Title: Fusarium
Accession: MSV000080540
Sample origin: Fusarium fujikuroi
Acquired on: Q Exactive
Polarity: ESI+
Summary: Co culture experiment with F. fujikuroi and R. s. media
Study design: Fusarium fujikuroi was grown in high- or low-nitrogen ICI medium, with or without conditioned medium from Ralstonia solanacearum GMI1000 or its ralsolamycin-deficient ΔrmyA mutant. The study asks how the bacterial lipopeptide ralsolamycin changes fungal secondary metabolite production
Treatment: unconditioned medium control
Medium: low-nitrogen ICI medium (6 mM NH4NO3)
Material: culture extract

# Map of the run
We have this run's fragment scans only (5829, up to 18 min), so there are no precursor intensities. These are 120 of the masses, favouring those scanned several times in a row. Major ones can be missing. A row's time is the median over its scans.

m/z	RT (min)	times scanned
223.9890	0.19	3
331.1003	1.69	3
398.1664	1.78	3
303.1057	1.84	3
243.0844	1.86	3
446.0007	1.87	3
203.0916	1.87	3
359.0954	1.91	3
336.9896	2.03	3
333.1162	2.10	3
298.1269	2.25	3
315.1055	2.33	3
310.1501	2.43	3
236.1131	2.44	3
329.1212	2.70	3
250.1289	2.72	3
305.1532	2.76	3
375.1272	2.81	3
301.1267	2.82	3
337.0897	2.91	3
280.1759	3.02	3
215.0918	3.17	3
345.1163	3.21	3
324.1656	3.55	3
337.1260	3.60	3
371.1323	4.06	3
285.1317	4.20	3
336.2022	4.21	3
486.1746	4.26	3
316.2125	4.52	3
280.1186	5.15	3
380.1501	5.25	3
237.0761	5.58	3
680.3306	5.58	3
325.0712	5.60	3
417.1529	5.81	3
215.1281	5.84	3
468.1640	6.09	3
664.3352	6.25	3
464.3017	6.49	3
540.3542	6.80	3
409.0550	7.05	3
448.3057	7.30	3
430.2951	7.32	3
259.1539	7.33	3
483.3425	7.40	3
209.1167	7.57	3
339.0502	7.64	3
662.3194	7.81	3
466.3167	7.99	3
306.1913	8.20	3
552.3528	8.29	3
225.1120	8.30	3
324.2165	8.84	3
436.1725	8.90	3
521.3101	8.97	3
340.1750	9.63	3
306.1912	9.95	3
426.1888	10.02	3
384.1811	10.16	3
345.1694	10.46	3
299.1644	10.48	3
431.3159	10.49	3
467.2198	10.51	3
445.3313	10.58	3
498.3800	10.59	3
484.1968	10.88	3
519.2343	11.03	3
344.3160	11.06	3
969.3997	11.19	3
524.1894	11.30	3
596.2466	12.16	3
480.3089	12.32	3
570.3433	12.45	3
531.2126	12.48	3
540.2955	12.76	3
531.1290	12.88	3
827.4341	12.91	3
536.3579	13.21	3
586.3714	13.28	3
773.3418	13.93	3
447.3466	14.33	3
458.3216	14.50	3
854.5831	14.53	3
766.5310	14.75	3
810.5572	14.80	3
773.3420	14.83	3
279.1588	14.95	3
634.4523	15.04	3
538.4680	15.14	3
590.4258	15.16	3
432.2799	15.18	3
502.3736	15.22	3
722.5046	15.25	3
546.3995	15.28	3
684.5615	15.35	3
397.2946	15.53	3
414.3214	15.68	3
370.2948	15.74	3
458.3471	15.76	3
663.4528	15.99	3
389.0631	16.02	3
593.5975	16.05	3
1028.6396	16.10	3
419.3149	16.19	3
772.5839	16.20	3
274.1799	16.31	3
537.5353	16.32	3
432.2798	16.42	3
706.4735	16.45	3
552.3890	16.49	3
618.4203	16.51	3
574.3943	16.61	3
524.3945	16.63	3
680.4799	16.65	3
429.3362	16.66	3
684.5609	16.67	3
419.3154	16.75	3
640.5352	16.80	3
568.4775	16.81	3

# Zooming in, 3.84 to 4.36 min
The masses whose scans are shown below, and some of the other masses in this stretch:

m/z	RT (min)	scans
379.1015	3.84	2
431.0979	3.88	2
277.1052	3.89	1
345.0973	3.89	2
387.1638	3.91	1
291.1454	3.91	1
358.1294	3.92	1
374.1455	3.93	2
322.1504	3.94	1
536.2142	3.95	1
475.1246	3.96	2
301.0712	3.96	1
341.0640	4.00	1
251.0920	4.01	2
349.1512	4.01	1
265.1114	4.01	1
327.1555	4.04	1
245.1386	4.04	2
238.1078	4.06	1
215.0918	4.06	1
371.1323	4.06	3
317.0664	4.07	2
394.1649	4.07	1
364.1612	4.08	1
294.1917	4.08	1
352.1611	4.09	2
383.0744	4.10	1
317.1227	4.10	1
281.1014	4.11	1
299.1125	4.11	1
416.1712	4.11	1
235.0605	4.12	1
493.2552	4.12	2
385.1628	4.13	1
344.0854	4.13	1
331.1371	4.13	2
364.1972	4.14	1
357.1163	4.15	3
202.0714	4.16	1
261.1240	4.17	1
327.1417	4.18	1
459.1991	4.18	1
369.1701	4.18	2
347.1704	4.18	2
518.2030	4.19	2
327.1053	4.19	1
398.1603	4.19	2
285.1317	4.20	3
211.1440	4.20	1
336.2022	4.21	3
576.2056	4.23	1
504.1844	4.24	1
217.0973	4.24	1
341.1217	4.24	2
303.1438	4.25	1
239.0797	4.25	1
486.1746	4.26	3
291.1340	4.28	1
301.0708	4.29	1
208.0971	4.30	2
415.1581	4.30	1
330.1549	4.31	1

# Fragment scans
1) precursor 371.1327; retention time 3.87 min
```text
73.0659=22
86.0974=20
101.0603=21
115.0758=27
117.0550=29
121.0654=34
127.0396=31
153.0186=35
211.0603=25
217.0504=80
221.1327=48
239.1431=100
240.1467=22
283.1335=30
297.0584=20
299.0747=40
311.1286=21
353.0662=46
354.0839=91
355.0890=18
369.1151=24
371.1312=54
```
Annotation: Small ions: 127.0396 C6H7O3+, 121.0654 C8H9O+, 117.0550 C5H9O3+, 115.0758 C6H11O2+, 101.0603 C5H9O2+, 86.0974 C5H12N+. Commonly read as 86.0974 (leucine or isoleucine immonium), though other structures fit.

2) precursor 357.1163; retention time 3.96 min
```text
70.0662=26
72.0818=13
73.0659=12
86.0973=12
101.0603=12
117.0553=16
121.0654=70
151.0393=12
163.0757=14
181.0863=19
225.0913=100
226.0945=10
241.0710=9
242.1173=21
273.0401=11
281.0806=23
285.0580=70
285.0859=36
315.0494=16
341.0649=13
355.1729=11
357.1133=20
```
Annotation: Reads as calcium adduct ion (CaC14H25N2O4S+).

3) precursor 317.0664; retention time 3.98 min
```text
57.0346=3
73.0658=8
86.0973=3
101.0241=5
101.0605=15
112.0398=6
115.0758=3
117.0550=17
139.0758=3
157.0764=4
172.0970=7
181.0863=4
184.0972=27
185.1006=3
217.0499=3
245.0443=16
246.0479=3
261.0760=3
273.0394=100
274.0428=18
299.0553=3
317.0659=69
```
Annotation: Best ion formula, uncertain: C16H13O7+.
Fragment ions: m/z 101.0241 C4H5O3+ | m/z 245.0443 C13H9O5+ (loss of C3H4O2) | m/z 273.0394 C14H9O6+ (loss of C2H4O) | m/z 317.0659 precursor

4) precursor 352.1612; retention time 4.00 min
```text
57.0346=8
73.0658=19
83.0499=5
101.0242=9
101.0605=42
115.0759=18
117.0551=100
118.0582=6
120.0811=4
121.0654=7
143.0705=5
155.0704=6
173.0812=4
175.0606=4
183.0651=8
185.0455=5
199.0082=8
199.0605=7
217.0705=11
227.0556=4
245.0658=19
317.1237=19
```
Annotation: Small ions: 121.0654 C8H9O+, 117.0551 C5H9O3+, 115.0759 C6H11O2+, 101.0605 C5H9O2+, 101.0242 C4H5O3+, 83.0499 C5H7O+. Candidate ion formulas, none certain: C14H26NO9+ 0.22.

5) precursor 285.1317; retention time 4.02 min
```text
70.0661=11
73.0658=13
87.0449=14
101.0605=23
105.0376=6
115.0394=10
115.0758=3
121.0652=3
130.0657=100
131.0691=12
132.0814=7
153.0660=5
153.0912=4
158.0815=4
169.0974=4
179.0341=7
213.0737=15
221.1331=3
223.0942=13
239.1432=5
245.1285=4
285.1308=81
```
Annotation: Small ions: 132.0814 C9H10N+, 130.0657 C9H8N+, 115.0394 C5H7O3+, 101.0605 C5H9O2+, 87.0449 C4H7O2+, 73.0658 C4H9O+, 70.0661 C4H8N+. Commonly read as 130.0657 (indole methylene), though other structures fit.

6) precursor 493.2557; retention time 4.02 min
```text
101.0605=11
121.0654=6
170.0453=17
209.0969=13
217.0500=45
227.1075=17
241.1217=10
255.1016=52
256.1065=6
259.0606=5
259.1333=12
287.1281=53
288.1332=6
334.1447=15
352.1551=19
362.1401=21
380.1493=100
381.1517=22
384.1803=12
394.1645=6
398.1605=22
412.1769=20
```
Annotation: Small ions: 121.0654 C8H9O+, 101.0605 C5H9O2+.

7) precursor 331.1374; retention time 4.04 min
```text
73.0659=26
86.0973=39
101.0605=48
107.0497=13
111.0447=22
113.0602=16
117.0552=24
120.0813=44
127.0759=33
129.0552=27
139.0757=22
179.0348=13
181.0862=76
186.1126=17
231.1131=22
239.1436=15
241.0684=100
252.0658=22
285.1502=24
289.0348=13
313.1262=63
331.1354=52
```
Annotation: Small ions: 129.0552 C6H9O3+, 127.0759 C7H11O2+, 120.0813 C8H10N+, 117.0552 C5H9O3+, 113.0602 C6H9O2+, 111.0447 C6H7O2+, 107.0497 C7H7O+, 101.0605 C5H9O2+, 86.0973 C5H12N+. Commonly read as 120.0813 (phenylalanine immonium), 86.0973 (leucine or isoleucine immonium), though other structures fit.

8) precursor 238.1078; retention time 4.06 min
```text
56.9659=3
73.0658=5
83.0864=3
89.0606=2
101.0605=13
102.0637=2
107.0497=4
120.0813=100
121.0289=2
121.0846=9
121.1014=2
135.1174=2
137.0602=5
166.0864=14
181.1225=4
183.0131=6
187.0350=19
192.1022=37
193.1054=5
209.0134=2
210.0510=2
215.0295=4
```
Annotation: C12H16NO4+; most likely C12H15NO4 as [M+H]+. No structure assigned. Likely class: Carboxylic acids and derivatives.
Fragment ions: m/z 73.0658 C4H9O+ | m/z 101.0605 C5H9O2+ | m/z 107.0497 C7H7O+ | m/z 120.0813 C8H10N+ | m/z 137.0602 C8H9O2+ | m/z 166.0864 C9H12NO2+ (loss of C3H4O2) | m/z 192.1022 C11H14NO2+ (loss of CH2O2)

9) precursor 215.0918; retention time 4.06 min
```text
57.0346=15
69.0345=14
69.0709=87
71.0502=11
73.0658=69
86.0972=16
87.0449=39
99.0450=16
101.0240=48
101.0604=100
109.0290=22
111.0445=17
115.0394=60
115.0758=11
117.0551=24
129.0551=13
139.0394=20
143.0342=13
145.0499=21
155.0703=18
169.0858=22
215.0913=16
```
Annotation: Formula only (level 4): C10H14O5, [M+H]+.
Fragment ions: m/z 57.0346 C3H5O+ | m/z 69.0345 C4H5O+ | m/z 69.0709 C5H9+ | m/z 71.0502 C4H7O+ | m/z 73.0658 C4H9O+ | m/z 87.0449 C4H7O2+ | m/z 99.0450 C5H7O2+ | m/z 101.0240 C4H5O3+ | m/z 101.0604 C5H9O2+ | m/z 109.0290 C6H5O2+ | m/z 111.0445 C6H7O2+ | m/z 115.0394 C5H7O3+ | m/z 115.0758 C6H11O2+ | m/z 117.0551 C5H9O3+ (loss of C5H6O2) | m/z 129.0551 C6H9O3+ (loss of C4H6O2) | m/z 139.0394 C7H7O3+ (loss of C3H8O2) | m/z 143.0342 C6H7O4+ (loss of C4H8O) | m/z 145.0499 C6H9O4+ (loss of C4H6O) | m/z 155.0703 C8H11O3+ (loss of C2H4O2) | m/z 169.0858 C9H13O3+ (loss of CH2O2) | m/z 215.0913 precursor

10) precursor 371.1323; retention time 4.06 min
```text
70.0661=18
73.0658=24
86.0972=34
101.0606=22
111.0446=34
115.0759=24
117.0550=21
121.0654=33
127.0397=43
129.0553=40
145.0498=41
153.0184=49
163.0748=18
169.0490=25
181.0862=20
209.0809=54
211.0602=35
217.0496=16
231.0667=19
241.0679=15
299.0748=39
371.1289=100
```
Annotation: Neutral losses: C6H10O5 to 209.0809. Small ions: 129.0553 C6H9O3+, 127.0397 C6H7O3+, 121.0654 C8H9O+, 117.0550 C5H9O3+, 115.0759 C6H11O2+, 111.0446 C6H7O2+, 101.0606 C5H9O2+, 86.0972 C5H12N+, 73.0658 C4H9O+, 70.0661 C4H8N+. Commonly read as 86.0972 (leucine or isoleucine immonium), 70.0661 (proline immonium), though other structures fit. Candidate ion formulas, none certain: C16H20N4NaO5+ 0.08.

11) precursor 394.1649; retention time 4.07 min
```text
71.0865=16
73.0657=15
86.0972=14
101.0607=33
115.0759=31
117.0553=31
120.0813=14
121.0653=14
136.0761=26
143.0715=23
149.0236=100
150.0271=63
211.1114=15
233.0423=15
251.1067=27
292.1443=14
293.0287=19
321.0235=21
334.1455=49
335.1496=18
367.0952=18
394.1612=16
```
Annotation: Neutral losses: C2H4O2 to 334.1455. Small ions: 143.0715 C7H11O3+, 136.0761 C8H10NO+, 121.0653 C8H9O+, 120.0813 C8H10N+, 117.0553 C5H9O3+, 115.0759 C6H11O2+, 101.0607 C5H9O2+, 86.0972 C5H12N+, 73.0657 C4H9O+, 71.0865 C5H11+. Commonly read as 136.0761 (tyrosine immonium), though other structures fit.

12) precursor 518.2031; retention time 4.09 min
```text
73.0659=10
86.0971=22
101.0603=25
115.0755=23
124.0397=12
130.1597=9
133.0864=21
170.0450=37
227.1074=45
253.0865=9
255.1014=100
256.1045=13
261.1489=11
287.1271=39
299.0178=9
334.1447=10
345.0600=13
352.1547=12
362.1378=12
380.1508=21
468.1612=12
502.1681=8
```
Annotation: Small ions: 133.0864 C6H13O3+, 130.1597 C8H20N+, 124.0397 C6H6NO2+, 101.0603 C5H9O2+, 86.0971 C5H12N+. Commonly read as 133.0864 (polyethylene glycol unit), 86.0971 (leucine or isoleucine immonium), though other structures fit.

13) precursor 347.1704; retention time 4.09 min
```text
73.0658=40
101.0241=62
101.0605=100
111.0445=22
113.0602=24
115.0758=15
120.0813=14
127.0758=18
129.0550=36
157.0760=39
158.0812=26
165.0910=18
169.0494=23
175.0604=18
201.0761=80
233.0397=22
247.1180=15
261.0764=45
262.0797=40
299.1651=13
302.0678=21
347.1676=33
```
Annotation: Small ions: 157.0760 C10H9N2+, 129.0550 C6H9O3+, 127.0758 C7H11O2+, 120.0813 C8H10N+, 115.0758 C6H11O2+, 113.0602 C6H9O2+, 111.0445 C6H7O2+, 101.0605 C5H9O2+, 101.0241 C4H5O3+, 73.0658 C4H9O+.

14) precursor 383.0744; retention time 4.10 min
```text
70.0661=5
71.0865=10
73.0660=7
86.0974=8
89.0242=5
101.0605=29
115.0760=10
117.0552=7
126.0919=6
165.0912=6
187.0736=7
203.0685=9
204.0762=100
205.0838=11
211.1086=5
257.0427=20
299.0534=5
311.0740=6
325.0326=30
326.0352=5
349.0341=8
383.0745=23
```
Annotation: Ion formula C18H16NaO8+; adduct and structure open. This ion alone may not settle the call.

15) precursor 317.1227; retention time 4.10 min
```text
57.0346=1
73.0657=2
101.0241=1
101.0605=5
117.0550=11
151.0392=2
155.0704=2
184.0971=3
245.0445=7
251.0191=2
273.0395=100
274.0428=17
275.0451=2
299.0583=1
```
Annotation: Best ion formula, uncertain: C14H21O8+. This ion alone may not settle the call. Some main peaks are unassigned, so the spectrum may be mixed.

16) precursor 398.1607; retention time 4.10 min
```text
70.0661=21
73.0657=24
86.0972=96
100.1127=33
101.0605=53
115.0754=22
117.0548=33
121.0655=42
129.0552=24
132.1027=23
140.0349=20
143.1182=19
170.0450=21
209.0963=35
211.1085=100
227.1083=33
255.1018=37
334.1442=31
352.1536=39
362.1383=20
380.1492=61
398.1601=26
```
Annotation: Best ion formula, uncertain: C22H24NO6+. This ion alone may not settle the call.
Fragment ions: m/z 70.0661 C4H8N+ | m/z 73.0657 C4H9O+ | m/z 86.0972 C5H12N+ | m/z 100.1127 C6H14N+ | m/z 101.0605 C5H9O2+ | m/z 115.0754 C6H11O2+ | m/z 117.0548 C5H9O3+ | m/z 121.0655 C8H9O+ | m/z 129.0552 C6H9O3+ | m/z 132.1027 C6H14NO2+ | m/z 140.0349 C6H6NO3+ | m/z 170.0450 C7H8NO4+ | m/z 209.0963 C15H13O+ | m/z 227.1083 C15H15O2+ | m/z 255.1018 C16H15O3+ | m/z 334.1442 C21H20NO3+ (loss of CH2O2 + H2O) | m/z 362.1383 C22H20NO4+ (loss of 2 H2O) | m/z 380.1492 C22H22NO5+ (loss of H2O) | m/z 398.1601 precursor

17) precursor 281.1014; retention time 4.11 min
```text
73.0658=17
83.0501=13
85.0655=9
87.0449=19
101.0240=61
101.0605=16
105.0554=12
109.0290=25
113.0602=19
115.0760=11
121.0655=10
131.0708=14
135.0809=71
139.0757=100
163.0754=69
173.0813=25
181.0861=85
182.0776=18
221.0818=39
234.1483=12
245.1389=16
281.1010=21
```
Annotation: Ion formula C14H17O6+; adduct and structure open.
Fragment ions: m/z 73.0658 C4H9O+ | m/z 83.0501 C5H7O+ | m/z 85.0655 C5H9O+ | m/z 87.0449 C4H7O2+ | m/z 101.0240 C4H5O3+ | m/z 101.0605 C5H9O2+ | m/z 105.0554 C4H9O3+ | m/z 109.0290 C6H5O2+ | m/z 113.0602 C6H9O2+ | m/z 115.0760 C6H11O2+ | m/z 121.0655 C8H9O+ | m/z 131.0708 C6H11O3+ | m/z 135.0809 C9H11O+ | m/z 139.0757 C8H11O2+ | m/z 163.0754 C10H11O2+ | m/z 173.0813 C8H13O4+ | m/z 181.0861 C10H13O3+ | m/z 221.0818 C12H13O4+ (loss of C2H4O2) | m/z 281.1010 precursor

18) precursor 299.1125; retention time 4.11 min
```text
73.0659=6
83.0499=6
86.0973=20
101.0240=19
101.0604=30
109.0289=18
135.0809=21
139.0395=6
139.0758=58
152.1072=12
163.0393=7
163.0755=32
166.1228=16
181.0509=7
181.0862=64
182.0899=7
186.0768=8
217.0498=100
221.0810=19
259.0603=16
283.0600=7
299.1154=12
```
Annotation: Reads as calcium adduct ion (CaC8H23N2O7+).

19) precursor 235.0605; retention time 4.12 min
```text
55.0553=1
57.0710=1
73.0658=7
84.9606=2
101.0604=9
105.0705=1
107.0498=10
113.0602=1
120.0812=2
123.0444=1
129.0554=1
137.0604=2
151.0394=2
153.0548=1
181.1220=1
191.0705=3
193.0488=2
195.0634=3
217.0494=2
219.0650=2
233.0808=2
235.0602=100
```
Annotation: C12H11O5+ fits the precursor's mass; [M+H]+ of C12H10O5. Structure not assigned.
Fragment ions: m/z 55.0553 C4H7+ | m/z 105.0705 C8H9+ | m/z 107.0498 C7H7O+ | m/z 123.0444 C7H7O2+ | m/z 137.0604 C8H9O2+ (loss of C4H2O3) | m/z 151.0394 C8H7O3+ (loss of C4H4O2) | m/z 153.0548 C8H9O3+ (loss of C4H2O2) | m/z 191.0705 C11H11O3+ (loss of CO2) | m/z 217.0494 C12H9O4+ (loss of H2O) | m/z 235.0602 precursor

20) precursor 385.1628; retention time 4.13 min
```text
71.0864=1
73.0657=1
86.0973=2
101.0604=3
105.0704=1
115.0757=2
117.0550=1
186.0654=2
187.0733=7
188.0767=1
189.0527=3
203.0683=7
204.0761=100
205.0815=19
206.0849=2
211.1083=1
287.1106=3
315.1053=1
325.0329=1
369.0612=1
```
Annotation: Best ion formula, uncertain: C20H26NaO6+.
Fragment ions: m/z 187.0733 C10H12NaO2+ | m/z 203.0683 C10H12NaO3+ | m/z 204.0761 C10H13NaO3+•

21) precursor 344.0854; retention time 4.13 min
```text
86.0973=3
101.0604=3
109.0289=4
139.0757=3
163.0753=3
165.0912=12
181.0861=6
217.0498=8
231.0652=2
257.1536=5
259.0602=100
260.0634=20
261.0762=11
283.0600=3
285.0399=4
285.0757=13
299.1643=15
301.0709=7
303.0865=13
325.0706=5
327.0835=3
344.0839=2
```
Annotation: Candidate ion formulas, none certain: C17H15FN3O2S+ 0.68. The first would be C17H14FN3O2S as [M+H]+. Assuming C17H15FN3O2S+: assigned product ions: 261.0762 C15H14FOS+, 259.0602 C15H12FOS+, 217.0498 C13H10FS+.

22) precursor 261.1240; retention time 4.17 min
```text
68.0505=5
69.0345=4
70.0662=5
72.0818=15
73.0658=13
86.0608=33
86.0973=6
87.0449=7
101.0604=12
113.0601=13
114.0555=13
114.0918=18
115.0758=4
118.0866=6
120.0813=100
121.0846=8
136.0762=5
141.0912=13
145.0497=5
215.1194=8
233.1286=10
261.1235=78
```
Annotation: C14H17N2O3+; most likely C14H16N2O3 as [M+H]+. No structure assigned. Likely class: Carboxylic acids and derivatives.
Possible structures for C14H16N2O3 [M+H]+ (probability): 0.20 cyclo(Phe-4-Hyp), O=C1C(Cc2ccccc2)N=C(O)C2CC(O)CN12 | 0.16 cyclo(-L-Phe-D-6-Hyp), O=C1C(Cc2ccccc2)N=C(O)C2(O)CCCN12 | 0.64 not listed
Fragment ions: m/z 68.0505 C4H6N+ | m/z 69.0345 C4H5O+ | m/z 70.0662 C4H8N+ | m/z 72.0818 C4H10N+ | m/z 73.0658 C4H9O+ | m/z 86.0608 C4H8NO+ | m/z 86.0973 C5H12N+ | m/z 87.0449 C4H7O2+ | m/z 101.0604 C5H9O2+ | m/z 113.0601 C6H9O2+ | m/z 114.0555 C5H8NO2+ | m/z 114.0918 C6H12NO+ | m/z 115.0758 C6H11O2+ | m/z 118.0866 C5H12NO2+ | m/z 120.0813 C8H10N+ | m/z 136.0762 C8H10NO+ | m/z 141.0912 C8H13O2+ | m/z 215.1194 C13H15N2O+ (loss of CH2O2) | m/z 233.1286 C13H17N2O2+ (loss of CO) | m/z 261.1235 precursor

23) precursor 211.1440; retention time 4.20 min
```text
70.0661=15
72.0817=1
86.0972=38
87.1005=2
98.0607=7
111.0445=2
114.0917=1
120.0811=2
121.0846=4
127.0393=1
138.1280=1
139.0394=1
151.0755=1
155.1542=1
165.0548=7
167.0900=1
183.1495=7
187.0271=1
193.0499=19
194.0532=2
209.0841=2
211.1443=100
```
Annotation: Ion formula C11H19N2O2+; adduct and structure open. Likely class: Carboxylic acids and derivatives.
Possible structures for C11H18N2O2 [M+H]+ (probability): 0.25 Cyclo(proline-leucine), CC(C)CC1NC(=O)C2CCCN2C1=O | 0.75 not listed
Fragment ions: m/z 70.0661 C4H8N+ | m/z 86.0972 C5H12N+ | m/z 98.0607 C5H8NO+ | m/z 120.0811 C8H10N+ (loss of C3H9NO2) | m/z 183.1495 C10H19N2O+ (loss of CO) | m/z 211.1443 precursor

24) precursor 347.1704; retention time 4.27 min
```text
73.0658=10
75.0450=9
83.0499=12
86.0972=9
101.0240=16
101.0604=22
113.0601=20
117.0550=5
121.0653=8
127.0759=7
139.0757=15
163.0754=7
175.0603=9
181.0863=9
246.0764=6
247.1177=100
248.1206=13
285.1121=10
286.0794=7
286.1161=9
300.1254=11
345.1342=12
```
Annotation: Candidate ion formulas, none certain: C16H27O8+ 0.63. The first would be C16H26O8 as [M+H]+. Assuming C16H27O8+: assigned product ions: 247.1177 C11H19O6+, 181.0863 C10H13O3+, 175.0603 C7H11O5+, 163.0754 C10H11O2+, 139.0757 C8H11O2+, 127.0759 C7H11O2+, 121.0653 C8H9O+, 117.0550 C5H9O3+, 113.0601 C6H9O2+, 101.0604 C5H9O2+, 101.0240 C4H5O3+, 83.0499 C5H7O+, 75.0450 C3H7O2+, 73.0658 C4H9O+.

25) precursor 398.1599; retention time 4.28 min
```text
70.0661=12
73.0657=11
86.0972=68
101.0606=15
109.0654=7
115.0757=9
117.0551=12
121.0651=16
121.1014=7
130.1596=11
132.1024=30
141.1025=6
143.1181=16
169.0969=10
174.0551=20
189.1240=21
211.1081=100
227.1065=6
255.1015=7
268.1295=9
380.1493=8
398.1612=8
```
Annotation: Best ion formula, uncertain: C22H24NO6+. This ion alone may not settle the call.
Fragment ions: m/z 70.0661 C4H8N+ | m/z 73.0657 C4H9O+ | m/z 86.0972 C5H12N+ | m/z 101.0606 C5H9O2+ | m/z 109.0654 C7H9O+ | m/z 115.0757 C6H11O2+ | m/z 117.0551 C5H9O3+ | m/z 121.0651 C8H9O+ | m/z 121.1014 C9H13+ | m/z 132.1024 C6H14NO2+ | m/z 174.0551 C10H8NO2+ | m/z 227.1065 C15H15O2+ | m/z 255.1015 C16H15O3+ | m/z 380.1493 C22H22NO5+ (loss of H2O) | m/z 398.1612 precursor

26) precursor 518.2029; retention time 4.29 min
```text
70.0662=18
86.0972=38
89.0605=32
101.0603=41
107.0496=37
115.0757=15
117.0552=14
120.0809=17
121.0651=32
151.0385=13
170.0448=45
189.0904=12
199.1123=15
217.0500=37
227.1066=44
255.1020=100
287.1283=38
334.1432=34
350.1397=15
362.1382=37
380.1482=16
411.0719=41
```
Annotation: Small ions: 121.0651 C8H9O+, 120.0809 C8H10N+, 117.0552 C5H9O3+, 115.0757 C6H11O2+, 107.0496 C7H7O+, 101.0603 C5H9O2+, 89.0605 C4H9O2+, 86.0972 C5H12N+. Commonly read as 120.0809 (phenylalanine immonium), 89.0605 (polyethylene glycol unit), 86.0972 (leucine or isoleucine immonium), though other structures fit. Candidate ion formulas, none certain: C26H32NO10+ 0.37.

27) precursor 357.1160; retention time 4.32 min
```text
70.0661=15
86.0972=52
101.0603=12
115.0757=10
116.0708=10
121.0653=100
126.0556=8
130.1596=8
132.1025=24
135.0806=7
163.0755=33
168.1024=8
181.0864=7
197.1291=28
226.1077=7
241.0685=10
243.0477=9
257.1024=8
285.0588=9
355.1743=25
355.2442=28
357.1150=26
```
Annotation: Small ions: 132.1025 C6H14NO2+, 130.1596 C8H20N+, 126.0556 C6H8NO2+, 121.0653 C8H9O+, 116.0708 C5H10NO2+, 115.0757 C6H11O2+, 101.0603 C5H9O2+, 86.0972 C5H12N+, 70.0661 C4H8N+. Commonly read as 86.0972 (leucine or isoleucine immonium), though other structures fit.

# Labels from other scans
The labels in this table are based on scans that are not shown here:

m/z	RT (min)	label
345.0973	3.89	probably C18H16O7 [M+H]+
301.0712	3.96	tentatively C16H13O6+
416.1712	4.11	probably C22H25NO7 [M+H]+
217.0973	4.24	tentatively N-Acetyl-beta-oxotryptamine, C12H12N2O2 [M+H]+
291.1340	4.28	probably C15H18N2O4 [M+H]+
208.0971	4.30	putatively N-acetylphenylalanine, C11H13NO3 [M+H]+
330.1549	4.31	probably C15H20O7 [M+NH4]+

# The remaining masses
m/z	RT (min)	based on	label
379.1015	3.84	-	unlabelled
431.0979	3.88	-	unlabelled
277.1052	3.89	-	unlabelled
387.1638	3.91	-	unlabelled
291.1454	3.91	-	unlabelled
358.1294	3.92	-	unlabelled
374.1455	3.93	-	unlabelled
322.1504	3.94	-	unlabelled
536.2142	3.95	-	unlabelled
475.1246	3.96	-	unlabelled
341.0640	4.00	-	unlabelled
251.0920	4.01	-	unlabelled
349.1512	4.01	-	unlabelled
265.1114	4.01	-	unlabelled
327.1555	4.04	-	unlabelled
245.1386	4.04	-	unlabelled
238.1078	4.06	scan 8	probably C12H15NO4 [M+H]+
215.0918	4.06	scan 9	probably C10H14O5 [M+H]+
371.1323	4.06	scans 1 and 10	unlabelled
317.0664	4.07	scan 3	tentatively C16H13O7+
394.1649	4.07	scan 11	unlabelled
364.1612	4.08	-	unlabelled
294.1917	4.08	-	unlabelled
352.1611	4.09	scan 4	unlabelled
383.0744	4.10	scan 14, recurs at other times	probably C18H16NaO8+ (perhaps background, or a peak's tail)
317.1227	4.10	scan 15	tentatively C14H21O8+ (the spectrum may be mixed)
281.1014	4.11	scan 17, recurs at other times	C14H17O6+ (perhaps background, or a peak's tail)
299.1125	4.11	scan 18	probably a calcium adduct ion
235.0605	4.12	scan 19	probably C12H10O5 [M+H]+
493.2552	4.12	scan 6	unlabelled
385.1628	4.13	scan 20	tentatively C20H26NaO6+
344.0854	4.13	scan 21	unlabelled
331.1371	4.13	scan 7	unlabelled
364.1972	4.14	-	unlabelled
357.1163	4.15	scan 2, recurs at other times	probably a calcium adduct ion (perhaps background, or a peak's tail)
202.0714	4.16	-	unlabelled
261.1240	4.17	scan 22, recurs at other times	probably C14H16N2O3 [M+H]+ (perhaps background, or a peak's tail)
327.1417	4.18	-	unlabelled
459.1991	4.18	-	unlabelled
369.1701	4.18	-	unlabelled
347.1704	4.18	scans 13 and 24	unlabelled
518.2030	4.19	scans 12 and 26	unlabelled
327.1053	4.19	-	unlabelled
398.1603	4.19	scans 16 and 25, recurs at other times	tentatively C22H24NO6+ (perhaps background, or a peak's tail)
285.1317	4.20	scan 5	unlabelled
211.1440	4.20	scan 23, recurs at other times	C11H19N2O2+ (perhaps background, or a peak's tail)
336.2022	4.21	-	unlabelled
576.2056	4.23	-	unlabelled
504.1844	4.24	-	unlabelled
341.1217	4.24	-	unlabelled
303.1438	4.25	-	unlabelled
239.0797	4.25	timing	probably [M+Na]+ of the molecule that gives 217.0973 (tentatively N-Acetyl-beta-oxotryptamine)
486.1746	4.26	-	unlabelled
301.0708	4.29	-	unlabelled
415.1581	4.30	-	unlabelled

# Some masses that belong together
- At 4.24 min, 2 masses probably come from one molecule, tentatively N-Acetyl-beta-oxotryptamine (C12H12N2O2): 217.0973 [M+H]+ and 239.0797 [M+Na]+.